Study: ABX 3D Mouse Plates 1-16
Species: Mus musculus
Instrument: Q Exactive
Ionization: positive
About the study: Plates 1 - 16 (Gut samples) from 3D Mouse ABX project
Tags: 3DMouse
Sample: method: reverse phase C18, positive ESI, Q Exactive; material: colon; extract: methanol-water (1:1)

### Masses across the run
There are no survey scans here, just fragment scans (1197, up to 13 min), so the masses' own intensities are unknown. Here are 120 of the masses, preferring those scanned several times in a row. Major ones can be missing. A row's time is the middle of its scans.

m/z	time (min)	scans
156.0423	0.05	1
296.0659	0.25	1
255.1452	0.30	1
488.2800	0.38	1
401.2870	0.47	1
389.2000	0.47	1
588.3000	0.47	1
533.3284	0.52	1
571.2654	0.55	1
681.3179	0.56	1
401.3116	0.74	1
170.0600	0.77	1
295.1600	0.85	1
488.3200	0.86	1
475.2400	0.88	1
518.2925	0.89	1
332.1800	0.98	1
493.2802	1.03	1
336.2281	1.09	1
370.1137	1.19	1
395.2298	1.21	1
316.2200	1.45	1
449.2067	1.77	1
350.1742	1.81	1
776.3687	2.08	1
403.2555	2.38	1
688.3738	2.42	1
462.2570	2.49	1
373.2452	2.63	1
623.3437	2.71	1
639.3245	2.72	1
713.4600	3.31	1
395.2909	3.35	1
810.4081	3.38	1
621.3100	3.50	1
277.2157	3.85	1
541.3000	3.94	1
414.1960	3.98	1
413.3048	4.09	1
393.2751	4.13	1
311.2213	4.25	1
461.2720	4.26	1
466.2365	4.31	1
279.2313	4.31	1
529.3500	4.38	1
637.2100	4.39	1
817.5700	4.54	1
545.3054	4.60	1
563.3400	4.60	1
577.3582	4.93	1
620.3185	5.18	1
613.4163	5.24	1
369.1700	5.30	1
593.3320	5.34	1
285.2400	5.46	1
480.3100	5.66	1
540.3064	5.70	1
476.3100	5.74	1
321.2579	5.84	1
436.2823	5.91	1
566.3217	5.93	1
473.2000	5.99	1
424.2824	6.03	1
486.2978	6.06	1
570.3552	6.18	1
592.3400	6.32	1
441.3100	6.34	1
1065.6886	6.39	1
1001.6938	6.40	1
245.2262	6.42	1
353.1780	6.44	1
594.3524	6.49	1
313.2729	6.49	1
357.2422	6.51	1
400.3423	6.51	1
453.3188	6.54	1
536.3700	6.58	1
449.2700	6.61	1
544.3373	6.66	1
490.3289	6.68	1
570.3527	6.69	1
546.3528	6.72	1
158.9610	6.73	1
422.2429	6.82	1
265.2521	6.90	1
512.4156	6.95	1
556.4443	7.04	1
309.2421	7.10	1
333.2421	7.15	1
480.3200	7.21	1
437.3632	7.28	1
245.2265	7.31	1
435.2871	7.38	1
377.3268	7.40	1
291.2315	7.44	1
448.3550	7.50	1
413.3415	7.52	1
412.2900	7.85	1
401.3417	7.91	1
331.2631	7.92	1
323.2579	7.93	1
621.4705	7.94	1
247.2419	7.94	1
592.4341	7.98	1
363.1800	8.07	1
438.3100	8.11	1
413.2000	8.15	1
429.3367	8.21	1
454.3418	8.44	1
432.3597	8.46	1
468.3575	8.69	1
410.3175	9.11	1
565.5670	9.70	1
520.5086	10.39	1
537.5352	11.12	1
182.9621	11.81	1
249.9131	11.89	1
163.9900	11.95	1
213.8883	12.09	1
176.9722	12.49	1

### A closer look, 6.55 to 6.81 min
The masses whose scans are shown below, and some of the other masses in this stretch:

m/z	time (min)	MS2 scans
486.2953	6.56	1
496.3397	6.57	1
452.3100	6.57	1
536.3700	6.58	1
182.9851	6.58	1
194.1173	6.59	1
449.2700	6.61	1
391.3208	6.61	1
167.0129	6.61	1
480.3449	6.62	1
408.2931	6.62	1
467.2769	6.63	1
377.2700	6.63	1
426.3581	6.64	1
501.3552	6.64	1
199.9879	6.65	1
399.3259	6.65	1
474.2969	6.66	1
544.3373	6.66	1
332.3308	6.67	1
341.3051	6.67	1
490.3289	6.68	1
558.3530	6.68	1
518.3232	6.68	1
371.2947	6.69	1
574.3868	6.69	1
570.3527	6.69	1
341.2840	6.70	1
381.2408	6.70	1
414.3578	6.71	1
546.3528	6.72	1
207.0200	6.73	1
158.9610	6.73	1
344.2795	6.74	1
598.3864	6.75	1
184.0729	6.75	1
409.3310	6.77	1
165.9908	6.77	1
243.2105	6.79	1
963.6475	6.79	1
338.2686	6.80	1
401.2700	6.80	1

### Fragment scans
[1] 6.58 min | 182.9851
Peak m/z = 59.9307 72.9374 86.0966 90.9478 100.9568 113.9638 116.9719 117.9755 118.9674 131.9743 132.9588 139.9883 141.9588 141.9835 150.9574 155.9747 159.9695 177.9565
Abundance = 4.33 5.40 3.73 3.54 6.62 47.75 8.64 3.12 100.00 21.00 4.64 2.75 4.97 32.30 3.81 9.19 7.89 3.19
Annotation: Likely inorganic or metal-containing ion.

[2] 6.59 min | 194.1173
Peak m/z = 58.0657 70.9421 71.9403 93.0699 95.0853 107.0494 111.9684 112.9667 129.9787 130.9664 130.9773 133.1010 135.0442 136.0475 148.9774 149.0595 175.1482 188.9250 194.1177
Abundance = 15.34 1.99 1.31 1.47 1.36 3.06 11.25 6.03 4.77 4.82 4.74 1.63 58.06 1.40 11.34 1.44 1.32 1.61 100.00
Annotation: Ion C11H16NO2+, likely [M]+ of C11H16NO2; structure open.
Candidates for C11H16NO2 [M]+, with the chance of each:
  51% (4-carboxyphenyl)methyl-trimethylazanium, C[N+](C)(C)Cc1ccc(C(=O)O)cc1
  49% not listed
Peak formulas, by exact mass:
  m/z 58.0657 C3H8N+ (C8H8O2 lost)
  m/z 107.0494 C7H7O+ (C4H9NO lost)
  m/z 135.0442 C8H7O2+ (C3H9N lost)
  m/z 194.1177 C11H16NO2+ (precursor)

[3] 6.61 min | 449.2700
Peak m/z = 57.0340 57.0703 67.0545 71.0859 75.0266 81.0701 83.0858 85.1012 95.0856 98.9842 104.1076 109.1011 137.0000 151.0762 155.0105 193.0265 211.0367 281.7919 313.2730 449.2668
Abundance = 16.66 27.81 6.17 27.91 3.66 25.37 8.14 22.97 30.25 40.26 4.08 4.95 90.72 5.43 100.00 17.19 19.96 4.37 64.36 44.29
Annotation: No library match. No formula scored well. Fragments with one fitting formula: 95.0856 C7H11+, 85.1012 C6H13+, 83.0858 C6H11+, 81.0701 C6H9+, 71.0859 C5H11+, 67.0545 C5H7+, 57.0703 C4H9+, 57.0340 C3H5O+.

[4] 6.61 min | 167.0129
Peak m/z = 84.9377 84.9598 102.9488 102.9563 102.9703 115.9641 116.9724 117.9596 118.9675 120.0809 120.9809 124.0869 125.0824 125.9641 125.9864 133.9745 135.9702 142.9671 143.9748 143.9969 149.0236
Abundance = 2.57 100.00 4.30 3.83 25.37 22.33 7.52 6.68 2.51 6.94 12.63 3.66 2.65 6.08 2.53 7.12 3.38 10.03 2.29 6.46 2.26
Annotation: Likely inorganic or metal-containing ion.

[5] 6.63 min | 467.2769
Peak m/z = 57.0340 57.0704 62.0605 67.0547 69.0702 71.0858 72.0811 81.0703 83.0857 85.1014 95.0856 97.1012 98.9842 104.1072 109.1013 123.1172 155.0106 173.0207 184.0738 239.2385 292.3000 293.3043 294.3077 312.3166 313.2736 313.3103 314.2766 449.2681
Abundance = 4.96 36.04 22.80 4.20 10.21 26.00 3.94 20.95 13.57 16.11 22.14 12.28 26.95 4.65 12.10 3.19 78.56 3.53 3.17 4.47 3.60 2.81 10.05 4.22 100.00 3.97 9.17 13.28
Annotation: Tentative composition C22H44O8P+.
Peak formulas, by exact mass:
  m/z 57.0340 C3H5O+
  m/z 57.0704 C4H9+
  m/z 67.0547 C5H7+
  m/z 69.0702 C5H9+
  m/z 71.0858 C5H11+
  m/z 81.0703 C6H9+
  m/z 83.0857 C6H11+
  m/z 85.1014 C6H13+
  m/z 95.0856 C7H11+
  m/z 97.1012 C7H13+
  m/z 98.9842 H4O4P+
  m/z 109.1013 C8H13+
  m/z 155.0106 C3H8O5P+
  m/z 313.2736 C19H37O3+ (C3H7O5P lost)
  m/z 449.2681 C22H42O7P+ (H2O lost)

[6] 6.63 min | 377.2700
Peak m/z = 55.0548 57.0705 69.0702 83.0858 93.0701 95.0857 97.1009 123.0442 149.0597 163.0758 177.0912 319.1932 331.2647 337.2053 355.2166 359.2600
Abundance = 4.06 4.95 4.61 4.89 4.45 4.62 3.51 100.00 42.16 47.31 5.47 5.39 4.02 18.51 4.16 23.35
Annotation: Ion C23H37O4+, likely [M+H]+ of C23H36O4; structure open.
Peak formulas, by exact mass:
  m/z 55.0548 C4H7+
  m/z 57.0705 C4H9+
  m/z 69.0702 C5H9+
  m/z 83.0858 C6H11+
  m/z 93.0701 C7H9+
  m/z 95.0857 C7H11+
  m/z 123.0442 C7H7O2+
  m/z 149.0597 C9H9O2+
  m/z 163.0758 C10H11O2+
  m/z 177.0912 C11H13O2+
  m/z 331.2647 C22H35O2+ (CH2O2 lost)

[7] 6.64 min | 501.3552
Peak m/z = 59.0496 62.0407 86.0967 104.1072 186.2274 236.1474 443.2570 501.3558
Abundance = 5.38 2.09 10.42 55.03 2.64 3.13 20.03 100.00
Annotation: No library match. No formula scored well. Fragments with one fitting formula: 104.1072 C5H14NO+, 86.0967 C5H12N+, 59.0496 C3H7O+. Possible markers: 104.1072 (choline), 86.0967 (leucine or isoleucine immonium).

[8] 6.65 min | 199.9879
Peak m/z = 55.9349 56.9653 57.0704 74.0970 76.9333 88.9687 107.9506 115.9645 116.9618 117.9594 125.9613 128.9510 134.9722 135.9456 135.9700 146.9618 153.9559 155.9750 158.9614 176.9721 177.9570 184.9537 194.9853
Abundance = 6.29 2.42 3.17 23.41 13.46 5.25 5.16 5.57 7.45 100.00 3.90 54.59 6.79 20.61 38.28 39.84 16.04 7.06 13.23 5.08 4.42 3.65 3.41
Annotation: Likely inorganic or metal-containing ion.

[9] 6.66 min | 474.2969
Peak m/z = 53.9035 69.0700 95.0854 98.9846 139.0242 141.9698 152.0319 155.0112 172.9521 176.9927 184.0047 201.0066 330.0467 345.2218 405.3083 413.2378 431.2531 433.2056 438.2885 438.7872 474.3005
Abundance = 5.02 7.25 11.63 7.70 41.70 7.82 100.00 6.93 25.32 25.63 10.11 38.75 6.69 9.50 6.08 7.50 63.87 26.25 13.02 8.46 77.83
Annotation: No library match. No formula scored well. Fragments with one fitting formula: 95.0854 C7H11+, 69.0700 C5H9+.

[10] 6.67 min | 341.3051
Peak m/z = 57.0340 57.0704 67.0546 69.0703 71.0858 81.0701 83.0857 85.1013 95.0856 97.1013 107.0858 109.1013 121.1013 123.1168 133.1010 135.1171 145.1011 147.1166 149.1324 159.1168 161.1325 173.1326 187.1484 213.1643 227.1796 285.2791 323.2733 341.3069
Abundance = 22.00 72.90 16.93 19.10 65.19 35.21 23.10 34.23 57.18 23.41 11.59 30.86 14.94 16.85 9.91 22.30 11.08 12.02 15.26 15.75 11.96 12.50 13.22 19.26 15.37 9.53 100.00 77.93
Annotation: The ion is C21H41O3+. Class: Glycerolipids.
Peak formulas, by exact mass:
  m/z 57.0340 C3H5O+
  m/z 57.0704 C4H9+
  m/z 67.0546 C5H7+
  m/z 69.0703 C5H9+
  m/z 71.0858 C5H11+
  m/z 81.0701 C6H9+
  m/z 83.0857 C6H11+
  m/z 85.1013 C6H13+
  m/z 95.0856 C7H11+
  m/z 97.1013 C7H13+
  m/z 107.0858 C8H11+
  m/z 109.1013 C8H13+
  m/z 121.1013 C9H13+
  m/z 123.1168 C9H15+
  m/z 133.1010 C10H13+
  m/z 135.1171 C10H15+
  m/z 145.1011 C11H13+
  m/z 147.1166 C11H15+
  m/z 149.1324 C11H17+
  m/z 159.1168 C12H15+
  m/z 161.1325 C12H17+
  m/z 173.1326 C13H17+
  m/z 187.1484 C14H19+
  m/z 285.2791 C18H37O2+ (C3H4O lost)
  m/z 341.3069 C21H41O3+ (precursor)

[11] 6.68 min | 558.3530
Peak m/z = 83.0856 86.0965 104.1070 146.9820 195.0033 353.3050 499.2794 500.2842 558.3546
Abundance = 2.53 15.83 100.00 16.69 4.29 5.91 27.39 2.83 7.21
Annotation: Tentatively the lipid LPC 19:1 (C27H54NO7P, [M+Na]+).
Peak formulas, by exact mass:
  m/z 86.0965 C5H12N+
  m/z 104.1070 C5H14NO+
  m/z 146.9820 C2H5NaO4P+
  m/z 195.0033 C3H9NaO6P+
  m/z 353.3050 C22H41O3+
  m/z 499.2794 C24H45NaO7P+ (C3H9N lost)
  m/z 558.3546 C27H54NNaO7P+ (precursor)

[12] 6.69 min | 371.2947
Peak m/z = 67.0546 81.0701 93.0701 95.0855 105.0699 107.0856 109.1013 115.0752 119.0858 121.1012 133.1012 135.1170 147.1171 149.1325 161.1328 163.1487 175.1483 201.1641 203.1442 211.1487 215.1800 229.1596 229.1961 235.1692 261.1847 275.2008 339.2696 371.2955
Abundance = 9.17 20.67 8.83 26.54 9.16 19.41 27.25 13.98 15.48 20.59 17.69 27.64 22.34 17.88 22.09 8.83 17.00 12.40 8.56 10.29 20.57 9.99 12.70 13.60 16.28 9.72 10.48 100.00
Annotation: [M+H-2H2O]+ of C25H42O4; probably Methyl Deoxycholate, COC(=O)CCC(C)C1CCC2C3CCC4CC(O)CCC4(C)C3CC(O)C12C or a near isomer. Class: Steroids and steroid derivatives.
Candidates, with the chance of each:
  48% Methyl Deoxycholate, COC(=O)CCC(C)C1CCC2C3CCC4CC(O)CCC4(C)C3CC(O)C12C as [M+H-2H2O]+
  6% COC(=O)CCC(C)C1CCC2C3C(O)CC4CC(O)CCC4(C)C3CCC12C as [M+H-2H2O]+
  5% COC(=O)CCC(C)C1CCC2C3CCC4C=CCCC4(C)C3CC(O)C12C as [M+H-H2O]+
  5% COC(=O)CCC(C)C1CCC2C3CCC4CC(O)CCC4(C)C3C(O)CC12C as [M+H-2H2O]+
  3% CC(CCC(=O)O)C1(C)CCC2C3C(O)CC4CC(O)CCC4(C)C3CCC21C as [M+H-2H2O]+
  33% not listed
Peak formulas, by exact mass:
  m/z 67.0546 C5H7+
  m/z 81.0701 C6H9+
  m/z 93.0701 C7H9+
  m/z 95.0855 C7H11+
  m/z 105.0699 C8H9+
  m/z 107.0856 C8H11+
  m/z 109.1013 C8H13+
  m/z 115.0752 C6H11O2+
  m/z 119.0858 C9H11+
  m/z 121.1012 C9H13+
  m/z 133.1012 C10H13+
  m/z 135.1170 C10H15+
  m/z 147.1171 C11H15+
  m/z 149.1325 C11H17+
  m/z 161.1328 C12H17+
  m/z 163.1487 C12H19+
  m/z 175.1483 C13H19+ (C12H20O2 lost)
  m/z 201.1641 C15H21+ (C10H18O2 lost)
  m/z 203.1442 C14H19O+ (C11H20O lost)
  m/z 211.1487 C16H19+ (C9H20O2 lost)
  m/z 215.1800 C16H23+ (C9H16O2 lost)
  m/z 229.1596 C16H21O+ (C9H18O lost)
  m/z 229.1961 C17H25+ (C8H14O2 lost)
  m/z 235.1692 C15H23O2+ (C10H16 lost)
  m/z 261.1847 C17H25O2+ (C8H14 lost)
  m/z 275.2008 C18H27O2+ (C7H12 lost)
  m/z 339.2696 C24H35O+ (CH4O lost)
  m/z 371.2955 C25H39O2+ (precursor)

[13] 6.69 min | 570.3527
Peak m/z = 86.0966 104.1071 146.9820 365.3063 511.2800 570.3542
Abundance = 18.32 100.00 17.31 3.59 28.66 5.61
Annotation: Tentatively the lipid LPC 20:2 (C28H54NO7P, [M+Na]+).
Peak formulas, by exact mass:
  m/z 86.0966 C5H12N+
  m/z 104.1071 C5H14NO+
  m/z 146.9820 C2H5NaO4P+
  m/z 511.2800 C25H45NaO7P+ (C3H9N lost)
  m/z 570.3542 C28H54NNaO7P+ (precursor)

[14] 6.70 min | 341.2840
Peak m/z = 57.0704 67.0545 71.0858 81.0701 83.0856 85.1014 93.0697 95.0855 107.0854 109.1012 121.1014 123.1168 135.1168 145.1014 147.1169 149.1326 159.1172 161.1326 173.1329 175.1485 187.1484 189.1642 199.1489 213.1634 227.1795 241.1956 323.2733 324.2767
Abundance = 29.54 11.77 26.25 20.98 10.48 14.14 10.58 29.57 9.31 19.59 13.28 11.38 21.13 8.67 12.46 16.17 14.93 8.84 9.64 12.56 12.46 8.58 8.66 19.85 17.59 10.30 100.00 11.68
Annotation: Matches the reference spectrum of Lithocholic acid. Formula C24H40O3, ion [M+H-2H2O]+, structure CC(CCC(=O)O)C1CCC2C3CCC4CC(O)CCC4(C)C3CCC12C. (Lipids and lipid-like molecules > Steroids and steroid derivatives).
Peak formulas, by exact mass:
  m/z 67.0545 C5H7+
  m/z 81.0701 C6H9+
  m/z 83.0856 C6H11+
  m/z 93.0697 C7H9+
  m/z 95.0855 C7H11+
  m/z 107.0854 C8H11+
  m/z 109.1012 C8H13+
  m/z 121.1014 C9H13+
  m/z 123.1168 C9H15+
  m/z 135.1168 C10H15+
  m/z 145.1014 C11H13+ (C13H24O lost)
  m/z 147.1169 C11H15+ (C13H22O lost)
  m/z 149.1326 C11H17+ (C13H20O lost)
  m/z 159.1172 C12H15+ (C12H22O lost)
  m/z 161.1326 C12H17+ (C12H20O lost)
  m/z 173.1329 C13H17+ (C11H20O lost)
  m/z 175.1485 C13H19+ (C11H18O lost)
  m/z 187.1484 C14H19+ (C10H18O lost)
  m/z 189.1642 C14H21+ (C10H16O lost)
  m/z 199.1489 C15H19+ (C9H18O lost)
  m/z 213.1634 C16H21+ (C8H16O lost)
  m/z 227.1795 C17H23+ (C7H14O lost)
  m/z 241.1956 C18H25+ (C6H12O lost)
  m/z 323.2733 C24H35+ (H2O lost)

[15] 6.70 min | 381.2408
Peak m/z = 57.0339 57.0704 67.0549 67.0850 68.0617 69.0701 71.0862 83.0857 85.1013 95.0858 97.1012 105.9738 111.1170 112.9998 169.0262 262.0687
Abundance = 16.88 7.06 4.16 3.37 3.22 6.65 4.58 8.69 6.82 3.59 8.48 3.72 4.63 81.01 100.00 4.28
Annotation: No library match. Formula candidates: C18H38O6P+ 0.25. Fragments with one fitting formula: 97.1012 C7H13+, 85.1013 C6H13+, 83.0857 C6H11+, 69.0701 C5H9+, 57.0704 C4H9+, 57.0339 C3H5O+.

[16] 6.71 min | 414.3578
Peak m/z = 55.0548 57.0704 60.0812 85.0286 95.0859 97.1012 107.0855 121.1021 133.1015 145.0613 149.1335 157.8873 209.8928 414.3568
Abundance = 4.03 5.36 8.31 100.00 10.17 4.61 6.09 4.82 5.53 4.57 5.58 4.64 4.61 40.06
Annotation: The ion is C24H48NO4+. Class: Fatty Acyls.
Peak formulas, by exact mass:
  m/z 55.0548 C4H7+
  m/z 57.0704 C4H9+
  m/z 60.0812 C3H10N+
  m/z 85.0286 C4H5O2+
  m/z 95.0859 C7H11+
  m/z 97.1012 C7H13+
  m/z 107.0855 C8H11+
  m/z 121.1021 C9H13+
  m/z 133.1015 C10H13+
  m/z 149.1335 C11H17+
  m/z 414.3568 C24H48NO4+ (precursor)

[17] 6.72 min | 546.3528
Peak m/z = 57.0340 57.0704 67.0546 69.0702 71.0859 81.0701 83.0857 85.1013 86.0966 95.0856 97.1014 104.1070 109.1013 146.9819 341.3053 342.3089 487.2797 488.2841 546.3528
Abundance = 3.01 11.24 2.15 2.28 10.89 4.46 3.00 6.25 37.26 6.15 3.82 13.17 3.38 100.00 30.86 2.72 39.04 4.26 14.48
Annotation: Ion C26H54NNaO7P+, likely [M+Na]+ of C26H54NO7P; structure open.
Peak formulas, by exact mass:
  m/z 57.0704 C4H9+
  m/z 71.0859 C5H11+
  m/z 81.0701 C6H9+
  m/z 85.1013 C6H13+
  m/z 86.0966 C5H12N+
  m/z 95.0856 C7H11+
  m/z 104.1070 C5H14NO+
  m/z 146.9819 C2H5NaO4P+
  m/z 341.3053 C21H41O3+
  m/z 487.2797 C23H45NaO7P+ (C3H9N lost)
  m/z 546.3528 C26H54NNaO7P+ (precursor)

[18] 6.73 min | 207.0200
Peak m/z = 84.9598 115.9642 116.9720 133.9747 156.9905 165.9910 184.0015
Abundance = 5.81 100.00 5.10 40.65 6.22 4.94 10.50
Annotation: Likely inorganic or metal-containing ion. A better scan would help confirm this.

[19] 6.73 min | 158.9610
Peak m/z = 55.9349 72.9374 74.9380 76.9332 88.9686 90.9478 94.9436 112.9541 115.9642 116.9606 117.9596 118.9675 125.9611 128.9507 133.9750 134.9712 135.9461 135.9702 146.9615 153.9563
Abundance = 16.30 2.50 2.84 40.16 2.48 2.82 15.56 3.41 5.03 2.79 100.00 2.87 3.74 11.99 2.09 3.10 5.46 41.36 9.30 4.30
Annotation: Likely inorganic or metal-containing ion.

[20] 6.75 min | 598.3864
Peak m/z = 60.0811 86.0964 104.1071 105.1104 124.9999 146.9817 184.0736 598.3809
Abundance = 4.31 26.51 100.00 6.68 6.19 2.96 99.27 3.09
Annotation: Probably LPC 24:5, C32H56NO7P, as [M+H]+.
Peak formulas, by exact mass:
  m/z 60.0811 C3H10N+
  m/z 86.0964 C5H12N+
  m/z 104.1071 C5H14NO+
  m/z 124.9999 C2H6O4P+
  m/z 184.0736 C5H15NO4P+
  m/z 598.3809 C32H57NO7P+ (precursor)

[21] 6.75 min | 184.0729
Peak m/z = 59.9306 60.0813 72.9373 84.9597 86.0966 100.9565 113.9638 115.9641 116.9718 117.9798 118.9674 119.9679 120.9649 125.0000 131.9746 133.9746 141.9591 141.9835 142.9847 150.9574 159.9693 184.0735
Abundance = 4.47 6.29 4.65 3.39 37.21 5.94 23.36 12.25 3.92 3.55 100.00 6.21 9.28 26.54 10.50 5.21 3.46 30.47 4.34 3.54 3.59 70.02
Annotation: The ion is C5H15NO4P+. Some main peaks are unassigned, so the spectrum may be mixed.

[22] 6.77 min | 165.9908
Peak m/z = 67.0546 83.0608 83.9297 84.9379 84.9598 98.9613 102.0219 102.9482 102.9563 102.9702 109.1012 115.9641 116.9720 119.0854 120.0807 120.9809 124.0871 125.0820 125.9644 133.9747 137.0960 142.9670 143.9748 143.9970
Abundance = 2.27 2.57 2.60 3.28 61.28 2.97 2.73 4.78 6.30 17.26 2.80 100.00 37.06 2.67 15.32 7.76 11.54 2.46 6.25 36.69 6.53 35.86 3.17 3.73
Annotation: Likely inorganic or metal-containing ion.

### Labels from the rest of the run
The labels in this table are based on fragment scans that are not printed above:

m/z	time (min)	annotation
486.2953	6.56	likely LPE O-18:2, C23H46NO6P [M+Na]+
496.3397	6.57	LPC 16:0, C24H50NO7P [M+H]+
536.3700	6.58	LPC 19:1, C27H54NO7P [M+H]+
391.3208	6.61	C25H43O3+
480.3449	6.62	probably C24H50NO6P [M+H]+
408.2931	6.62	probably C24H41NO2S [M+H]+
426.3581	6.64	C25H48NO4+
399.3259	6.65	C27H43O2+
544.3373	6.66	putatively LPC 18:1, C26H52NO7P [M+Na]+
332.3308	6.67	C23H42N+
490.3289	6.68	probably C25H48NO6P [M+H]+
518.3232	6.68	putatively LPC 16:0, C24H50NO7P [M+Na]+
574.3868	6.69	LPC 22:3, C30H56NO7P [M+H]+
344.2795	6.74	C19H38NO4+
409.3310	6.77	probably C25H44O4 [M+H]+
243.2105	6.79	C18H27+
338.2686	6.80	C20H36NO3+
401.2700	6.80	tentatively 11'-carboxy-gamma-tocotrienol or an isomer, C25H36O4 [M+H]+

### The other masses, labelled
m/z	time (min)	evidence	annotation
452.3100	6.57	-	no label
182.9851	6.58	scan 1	probably an inorganic or metal-containing ion
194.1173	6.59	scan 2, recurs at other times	probably C11H16NO2 [M]+ (perhaps background, or a peak's tail)
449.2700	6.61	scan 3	no label
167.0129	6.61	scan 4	probably an inorganic or metal-containing ion
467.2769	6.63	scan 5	tentatively C22H44O8P+
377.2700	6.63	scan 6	probably C23H36O4 [M+H]+
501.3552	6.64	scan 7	no label
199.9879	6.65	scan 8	probably an inorganic or metal-containing ion
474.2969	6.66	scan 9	no label
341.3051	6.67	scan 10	C21H41O3+
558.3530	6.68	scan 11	tentatively LPC 19:1, C27H54NO7P [M+Na]+
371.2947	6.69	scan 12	likely Methyl Deoxycholate or an isomer, C25H42O4 [M+H-2H2O]+
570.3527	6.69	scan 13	tentatively LPC 20:2, C28H54NO7P [M+Na]+
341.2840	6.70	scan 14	putatively Lithocholic acid, C24H40O3 [M+H-2H2O]+
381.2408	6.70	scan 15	no label
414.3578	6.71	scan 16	C24H48NO4+
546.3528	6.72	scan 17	probably C26H54NO7P [M+Na]+
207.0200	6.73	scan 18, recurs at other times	probably an inorganic or metal-containing ion (perhaps background, or a peak's tail)
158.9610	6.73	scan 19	probably an inorganic or metal-containing ion
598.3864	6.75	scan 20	likely LPC 24:5, C32H56NO7P [M+H]+
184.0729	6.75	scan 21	probably C5H15NO4P+ (the spectrum may be mixed)
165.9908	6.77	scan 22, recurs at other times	probably an inorganic or metal-containing ion (perhaps background, or a peak's tail)
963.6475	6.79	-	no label